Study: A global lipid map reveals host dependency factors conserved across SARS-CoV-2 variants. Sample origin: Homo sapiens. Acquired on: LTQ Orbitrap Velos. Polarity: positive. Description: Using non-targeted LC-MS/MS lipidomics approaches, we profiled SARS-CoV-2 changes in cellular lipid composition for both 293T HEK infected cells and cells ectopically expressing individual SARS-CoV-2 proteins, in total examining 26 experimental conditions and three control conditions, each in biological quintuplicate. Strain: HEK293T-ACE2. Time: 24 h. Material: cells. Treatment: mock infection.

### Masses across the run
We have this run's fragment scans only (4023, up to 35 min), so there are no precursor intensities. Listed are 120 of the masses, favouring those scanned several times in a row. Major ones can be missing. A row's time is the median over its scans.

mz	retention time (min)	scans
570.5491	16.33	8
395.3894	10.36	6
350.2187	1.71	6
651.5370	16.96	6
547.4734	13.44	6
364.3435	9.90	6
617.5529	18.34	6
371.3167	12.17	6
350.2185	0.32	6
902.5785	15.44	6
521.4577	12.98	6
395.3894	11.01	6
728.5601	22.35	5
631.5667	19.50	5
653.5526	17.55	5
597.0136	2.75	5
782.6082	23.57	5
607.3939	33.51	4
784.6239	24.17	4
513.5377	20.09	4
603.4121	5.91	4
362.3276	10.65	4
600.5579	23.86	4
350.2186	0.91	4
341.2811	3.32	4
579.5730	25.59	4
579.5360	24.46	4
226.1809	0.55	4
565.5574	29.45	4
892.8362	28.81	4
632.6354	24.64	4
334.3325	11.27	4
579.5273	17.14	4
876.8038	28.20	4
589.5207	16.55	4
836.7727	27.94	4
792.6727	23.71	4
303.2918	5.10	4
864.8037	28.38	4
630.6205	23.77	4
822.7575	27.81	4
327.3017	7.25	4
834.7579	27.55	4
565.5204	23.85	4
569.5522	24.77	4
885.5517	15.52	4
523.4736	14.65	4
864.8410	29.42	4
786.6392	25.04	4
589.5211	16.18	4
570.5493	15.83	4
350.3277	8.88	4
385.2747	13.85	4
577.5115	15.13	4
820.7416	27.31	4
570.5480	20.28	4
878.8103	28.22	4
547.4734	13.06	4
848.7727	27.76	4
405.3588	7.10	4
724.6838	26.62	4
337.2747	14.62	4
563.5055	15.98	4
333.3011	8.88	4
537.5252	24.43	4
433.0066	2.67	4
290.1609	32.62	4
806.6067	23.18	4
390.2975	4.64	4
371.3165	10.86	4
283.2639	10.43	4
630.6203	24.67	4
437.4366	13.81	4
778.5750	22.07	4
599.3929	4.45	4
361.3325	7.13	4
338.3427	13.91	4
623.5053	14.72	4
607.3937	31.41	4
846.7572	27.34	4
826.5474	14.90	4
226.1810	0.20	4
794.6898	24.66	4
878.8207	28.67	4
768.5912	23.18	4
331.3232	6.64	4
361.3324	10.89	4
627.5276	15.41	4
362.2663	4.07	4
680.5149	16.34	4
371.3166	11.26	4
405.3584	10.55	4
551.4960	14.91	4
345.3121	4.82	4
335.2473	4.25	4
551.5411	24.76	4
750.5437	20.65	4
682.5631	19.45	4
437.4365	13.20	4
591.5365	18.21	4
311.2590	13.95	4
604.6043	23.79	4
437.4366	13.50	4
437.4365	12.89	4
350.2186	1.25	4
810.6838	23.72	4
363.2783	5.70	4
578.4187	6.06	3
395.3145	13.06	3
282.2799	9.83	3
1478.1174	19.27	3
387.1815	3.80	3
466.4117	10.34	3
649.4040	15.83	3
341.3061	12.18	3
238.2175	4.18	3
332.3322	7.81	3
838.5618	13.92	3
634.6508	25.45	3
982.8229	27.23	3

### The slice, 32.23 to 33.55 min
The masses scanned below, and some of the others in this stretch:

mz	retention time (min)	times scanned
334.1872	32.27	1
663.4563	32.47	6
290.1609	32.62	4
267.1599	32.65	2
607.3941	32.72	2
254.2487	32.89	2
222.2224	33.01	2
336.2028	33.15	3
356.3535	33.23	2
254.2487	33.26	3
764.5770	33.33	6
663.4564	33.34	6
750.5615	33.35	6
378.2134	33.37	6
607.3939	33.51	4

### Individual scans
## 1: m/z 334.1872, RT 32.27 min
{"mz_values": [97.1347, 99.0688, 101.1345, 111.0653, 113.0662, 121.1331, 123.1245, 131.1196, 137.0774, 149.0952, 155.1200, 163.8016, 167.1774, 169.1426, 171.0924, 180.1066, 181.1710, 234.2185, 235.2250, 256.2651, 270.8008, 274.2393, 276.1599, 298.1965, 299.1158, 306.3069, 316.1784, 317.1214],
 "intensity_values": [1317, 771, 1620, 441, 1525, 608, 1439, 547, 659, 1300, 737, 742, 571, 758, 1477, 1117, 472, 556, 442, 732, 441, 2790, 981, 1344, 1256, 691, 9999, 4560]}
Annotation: Mass differences fit H2O to 316.1784. Low-mass fragments fit 171.0924 C11H11N2+. No formula scored well. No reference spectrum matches.

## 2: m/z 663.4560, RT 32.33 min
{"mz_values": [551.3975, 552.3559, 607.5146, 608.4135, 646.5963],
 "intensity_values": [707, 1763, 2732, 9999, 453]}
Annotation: Likely Tris(2,4-di-tert-butylphenyl)phosphate, CC(C)(C)c1ccc(OP(=O)(Oc2ccc(C(C)(C)C)cc2C(C)(C)C)Oc2ccc(C(C)(C)C)cc2C(C)(C)C)c(C(C)(C)C)c1 (C42H63O4P, [M+H]+). Estimated probability 0.77. Class: Organic phosphoric acids and derivatives. A better scan would help confirm this.
Chance of each structure for C42H63O4P [M+H]+:
Tris(2,4-di-tert-butylphenyl)phosphate, CC(C)(C)c1ccc(OP(=O)(Oc2ccc(C(C)(C)C)cc2C(C)(C)C)Oc2ccc(C(C)(C)C)cc2C(C)(C)C)c(C(C)(C)C)c1 (77%)
none of these (23%)

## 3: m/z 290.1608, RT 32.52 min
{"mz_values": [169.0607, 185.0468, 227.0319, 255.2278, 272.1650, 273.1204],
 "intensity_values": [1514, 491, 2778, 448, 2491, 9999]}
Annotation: The ion is C13H24NO6+. A better scan would help confirm this.

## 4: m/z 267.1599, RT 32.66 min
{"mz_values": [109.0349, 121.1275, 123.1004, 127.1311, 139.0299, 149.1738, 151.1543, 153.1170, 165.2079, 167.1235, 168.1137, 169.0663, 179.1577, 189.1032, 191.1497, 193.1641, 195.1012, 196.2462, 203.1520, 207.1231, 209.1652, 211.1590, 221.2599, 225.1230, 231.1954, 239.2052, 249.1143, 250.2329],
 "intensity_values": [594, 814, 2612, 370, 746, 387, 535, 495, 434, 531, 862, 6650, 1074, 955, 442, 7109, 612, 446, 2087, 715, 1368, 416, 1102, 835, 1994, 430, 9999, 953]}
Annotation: The ion is C15H23O4+. A better scan would help confirm this. Much of the strong signal is not assigned to this ion.

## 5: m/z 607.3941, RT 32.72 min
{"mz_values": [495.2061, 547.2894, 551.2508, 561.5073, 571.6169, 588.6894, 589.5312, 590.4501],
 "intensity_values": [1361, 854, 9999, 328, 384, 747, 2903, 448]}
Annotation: Tentative composition C38H56O4P+. A better scan would help confirm this. Much of the strong signal is not assigned to this ion.

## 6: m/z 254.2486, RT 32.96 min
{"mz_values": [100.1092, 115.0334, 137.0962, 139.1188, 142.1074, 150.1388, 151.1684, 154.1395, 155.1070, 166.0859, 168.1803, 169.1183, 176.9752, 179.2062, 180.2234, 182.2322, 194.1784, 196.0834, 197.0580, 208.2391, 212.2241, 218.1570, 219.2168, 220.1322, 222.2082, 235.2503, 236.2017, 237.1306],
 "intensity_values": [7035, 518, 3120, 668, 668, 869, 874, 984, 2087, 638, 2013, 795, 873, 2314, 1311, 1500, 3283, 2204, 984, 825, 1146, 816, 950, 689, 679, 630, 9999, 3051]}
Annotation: Tentative composition C16H32NO+. Much of the strong signal is not assigned to this ion.

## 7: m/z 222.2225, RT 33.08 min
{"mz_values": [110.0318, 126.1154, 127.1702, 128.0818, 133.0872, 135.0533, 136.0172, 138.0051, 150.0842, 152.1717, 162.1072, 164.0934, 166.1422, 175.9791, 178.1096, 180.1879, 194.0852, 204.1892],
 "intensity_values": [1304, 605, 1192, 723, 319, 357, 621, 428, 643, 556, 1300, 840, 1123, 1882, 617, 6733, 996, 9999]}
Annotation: Tentative composition C15H28N+. Estimated probability 0.80.
Fragment ions:
m/z 204.1892 C15H24+•

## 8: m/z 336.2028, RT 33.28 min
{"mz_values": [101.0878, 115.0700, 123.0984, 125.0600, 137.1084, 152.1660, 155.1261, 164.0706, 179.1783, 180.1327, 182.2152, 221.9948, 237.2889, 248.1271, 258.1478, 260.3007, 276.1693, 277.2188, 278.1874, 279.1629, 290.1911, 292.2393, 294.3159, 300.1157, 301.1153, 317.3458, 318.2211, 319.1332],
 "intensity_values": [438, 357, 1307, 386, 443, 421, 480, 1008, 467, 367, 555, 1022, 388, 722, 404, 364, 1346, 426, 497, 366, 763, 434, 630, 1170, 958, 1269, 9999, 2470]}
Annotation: Tentative composition C15H30NO7+. The call may need more than this one scan. Much of the strong signal is not assigned to this ion.

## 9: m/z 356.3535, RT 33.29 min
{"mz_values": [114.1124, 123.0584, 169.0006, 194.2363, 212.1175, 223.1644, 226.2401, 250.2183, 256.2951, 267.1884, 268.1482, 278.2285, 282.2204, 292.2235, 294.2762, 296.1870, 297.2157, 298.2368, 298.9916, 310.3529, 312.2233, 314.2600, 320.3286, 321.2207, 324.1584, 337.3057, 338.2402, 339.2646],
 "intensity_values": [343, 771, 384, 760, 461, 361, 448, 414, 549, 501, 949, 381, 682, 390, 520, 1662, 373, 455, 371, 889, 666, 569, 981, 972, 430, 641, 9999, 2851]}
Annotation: Tentative composition C22H46NO2+. Much of the strong signal is not assigned to this ion.

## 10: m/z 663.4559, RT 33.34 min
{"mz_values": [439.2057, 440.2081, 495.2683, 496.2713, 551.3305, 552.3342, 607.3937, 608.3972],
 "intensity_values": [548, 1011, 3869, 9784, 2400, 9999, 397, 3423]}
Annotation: Likely Tris(2,4-di-tert-butylphenyl)phosphate, CC(C)(C)c1ccc(OP(=O)(Oc2ccc(C(C)(C)C)cc2C(C)(C)C)Oc2ccc(C(C)(C)C)cc2C(C)(C)C)c(C(C)(C)C)c1 (C42H63O4P, [M+H]+).

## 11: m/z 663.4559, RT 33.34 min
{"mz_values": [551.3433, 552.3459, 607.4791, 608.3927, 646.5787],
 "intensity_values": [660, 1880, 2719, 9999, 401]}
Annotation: The ion is C42H64O4P+. A better scan would help confirm this. Much of the strong signal is not assigned to this ion.

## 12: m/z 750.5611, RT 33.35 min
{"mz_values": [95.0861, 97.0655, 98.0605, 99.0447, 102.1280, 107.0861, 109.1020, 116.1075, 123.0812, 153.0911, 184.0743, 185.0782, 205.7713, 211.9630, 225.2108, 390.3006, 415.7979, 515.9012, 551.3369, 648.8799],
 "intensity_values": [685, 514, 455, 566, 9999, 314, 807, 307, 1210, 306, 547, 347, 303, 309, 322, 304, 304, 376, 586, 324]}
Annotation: Low-mass fragments fit 123.0812 C8H11O+, 109.1020 C8H13+, 102.1280 C6H16N+, 99.0447 C5H7O2+, 97.0655 C6H9O+, 95.0861 C7H11+. No formula scored well. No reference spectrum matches.

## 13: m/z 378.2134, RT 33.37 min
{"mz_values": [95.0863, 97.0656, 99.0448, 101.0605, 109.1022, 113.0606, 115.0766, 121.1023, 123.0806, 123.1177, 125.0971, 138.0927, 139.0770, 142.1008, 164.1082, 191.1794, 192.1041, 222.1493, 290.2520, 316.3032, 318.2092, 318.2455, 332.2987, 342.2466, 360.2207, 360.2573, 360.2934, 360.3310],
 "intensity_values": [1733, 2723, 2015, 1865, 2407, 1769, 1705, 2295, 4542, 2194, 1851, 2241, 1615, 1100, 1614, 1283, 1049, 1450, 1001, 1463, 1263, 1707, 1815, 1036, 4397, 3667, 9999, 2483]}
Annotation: Tentative composition C17H32NO8+. The call may need more than this one scan.

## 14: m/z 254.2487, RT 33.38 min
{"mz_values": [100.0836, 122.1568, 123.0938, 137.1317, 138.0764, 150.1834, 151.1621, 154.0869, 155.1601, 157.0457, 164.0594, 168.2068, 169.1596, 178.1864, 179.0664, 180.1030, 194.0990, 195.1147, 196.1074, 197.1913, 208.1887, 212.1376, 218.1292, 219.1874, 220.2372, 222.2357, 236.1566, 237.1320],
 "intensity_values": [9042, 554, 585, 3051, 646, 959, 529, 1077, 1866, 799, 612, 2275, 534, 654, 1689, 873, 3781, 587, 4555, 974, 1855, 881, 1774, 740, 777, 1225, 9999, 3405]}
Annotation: Tentative composition C16H32NO+. Much of the strong signal is not assigned to this ion.

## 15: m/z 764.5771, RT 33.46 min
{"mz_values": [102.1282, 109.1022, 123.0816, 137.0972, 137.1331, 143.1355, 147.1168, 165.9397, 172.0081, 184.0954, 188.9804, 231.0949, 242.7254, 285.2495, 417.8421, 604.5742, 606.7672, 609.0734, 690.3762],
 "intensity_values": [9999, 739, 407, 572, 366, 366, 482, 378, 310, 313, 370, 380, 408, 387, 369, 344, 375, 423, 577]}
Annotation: Low-mass fragments fit 137.0972 C9H13O+, 109.1022 C8H13+, 102.1282 C6H16N+. No formula scored well. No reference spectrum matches.

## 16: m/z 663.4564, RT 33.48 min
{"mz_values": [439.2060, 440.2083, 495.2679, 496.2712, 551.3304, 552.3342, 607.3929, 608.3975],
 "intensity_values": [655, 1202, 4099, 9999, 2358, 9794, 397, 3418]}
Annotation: Likely Tris(2,4-di-tert-butylphenyl)phosphate, CC(C)(C)c1ccc(OP(=O)(Oc2ccc(C(C)(C)C)cc2C(C)(C)C)Oc2ccc(C(C)(C)C)cc2C(C)(C)C)c(C(C)(C)C)c1 (C42H63O4P, [M+H]+).

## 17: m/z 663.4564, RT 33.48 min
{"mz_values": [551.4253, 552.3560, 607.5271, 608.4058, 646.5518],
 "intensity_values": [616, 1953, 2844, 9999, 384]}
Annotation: The ion is C42H64O4P+. A better scan would help confirm this. Much of the strong signal is not assigned to this ion.

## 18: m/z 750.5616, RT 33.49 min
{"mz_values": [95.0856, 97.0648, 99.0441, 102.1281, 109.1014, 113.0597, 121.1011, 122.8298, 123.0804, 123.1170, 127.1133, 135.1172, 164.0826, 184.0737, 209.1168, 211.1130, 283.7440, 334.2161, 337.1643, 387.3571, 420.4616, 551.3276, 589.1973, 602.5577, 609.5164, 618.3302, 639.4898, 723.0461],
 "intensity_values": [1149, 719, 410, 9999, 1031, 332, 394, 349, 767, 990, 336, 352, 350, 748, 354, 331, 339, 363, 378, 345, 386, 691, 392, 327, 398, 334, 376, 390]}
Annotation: Low-mass fragments fit 123.1170 C9H15+, 109.1014 C8H13+, 102.1281 C6H16N+, 95.0856 C7H11+. No formula scored well. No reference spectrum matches.

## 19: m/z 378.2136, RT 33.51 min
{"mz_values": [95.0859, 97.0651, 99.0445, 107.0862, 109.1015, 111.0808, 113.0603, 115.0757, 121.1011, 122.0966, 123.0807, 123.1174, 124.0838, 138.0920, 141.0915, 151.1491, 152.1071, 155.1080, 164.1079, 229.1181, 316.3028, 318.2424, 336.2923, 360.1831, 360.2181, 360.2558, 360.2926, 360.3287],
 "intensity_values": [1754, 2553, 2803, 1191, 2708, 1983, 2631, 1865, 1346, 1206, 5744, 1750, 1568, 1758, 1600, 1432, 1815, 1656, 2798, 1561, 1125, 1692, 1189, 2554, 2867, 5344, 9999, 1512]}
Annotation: Tentative composition C17H32NO8+. The call may need more than this one scan. Estimated probability 0.61.
Fragment ions:
m/z 95.0859 C7H11+
m/z 97.0651 C6H9O+
m/z 99.0445 C5H7O2+
m/z 107.0862 C8H11+
m/z 109.1015 C8H13+
m/z 111.0808 C7H11O+
m/z 113.0603 C6H9O2+
m/z 115.0757 C6H11O2+
m/z 121.1011 C9H13+
m/z 123.0807 C8H11O+
m/z 123.1174 C9H15+
m/z 141.0915 C8H13O2+
m/z 151.1491 C11H19+
m/z 152.1071 C9H14NO+
m/z 155.1080 C9H15O2+
m/z 164.1079 C10H14NO+

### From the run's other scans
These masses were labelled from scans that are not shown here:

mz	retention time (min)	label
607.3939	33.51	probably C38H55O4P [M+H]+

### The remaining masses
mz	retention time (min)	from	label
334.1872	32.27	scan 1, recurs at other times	no label (perhaps background, or a peak's tail)
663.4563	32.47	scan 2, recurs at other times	likely Tris(2,4-di-tert-butylphenyl)phosphate, C42H63O4P [M+H]+, usually a lab contaminant (perhaps background, or a peak's tail)
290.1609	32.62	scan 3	probably C13H24NO6+
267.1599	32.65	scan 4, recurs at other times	probably C15H23O4+ (the spectrum may be mixed) (perhaps background, or a peak's tail)
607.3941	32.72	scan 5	tentatively C38H56O4P+ (the spectrum may be mixed)
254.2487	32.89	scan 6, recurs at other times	tentatively C16H32NO+ (the spectrum may be mixed) (perhaps background, or a peak's tail)
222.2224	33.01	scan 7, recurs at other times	tentatively C15H28N+ (perhaps background, or a peak's tail)
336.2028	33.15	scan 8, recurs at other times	tentatively C15H30NO7+ (the spectrum may be mixed) (perhaps background, or a peak's tail)
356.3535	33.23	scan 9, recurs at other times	tentatively C22H46NO2+ (the spectrum may be mixed) (perhaps background, or a peak's tail)
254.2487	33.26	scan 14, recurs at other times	tentatively C16H32NO+ (the spectrum may be mixed) (perhaps background, or a peak's tail)
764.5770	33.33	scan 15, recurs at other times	no label (perhaps background, or a peak's tail)
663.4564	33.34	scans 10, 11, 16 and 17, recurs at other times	likely Tris(2,4-di-tert-butylphenyl)phosphate, C42H63O4P [M+H]+, usually a lab contaminant (perhaps background, or a peak's tail)
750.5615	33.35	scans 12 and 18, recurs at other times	no label (perhaps background, or a peak's tail)
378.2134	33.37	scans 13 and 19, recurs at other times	tentatively C17H32NO8+ (perhaps background, or a peak's tail)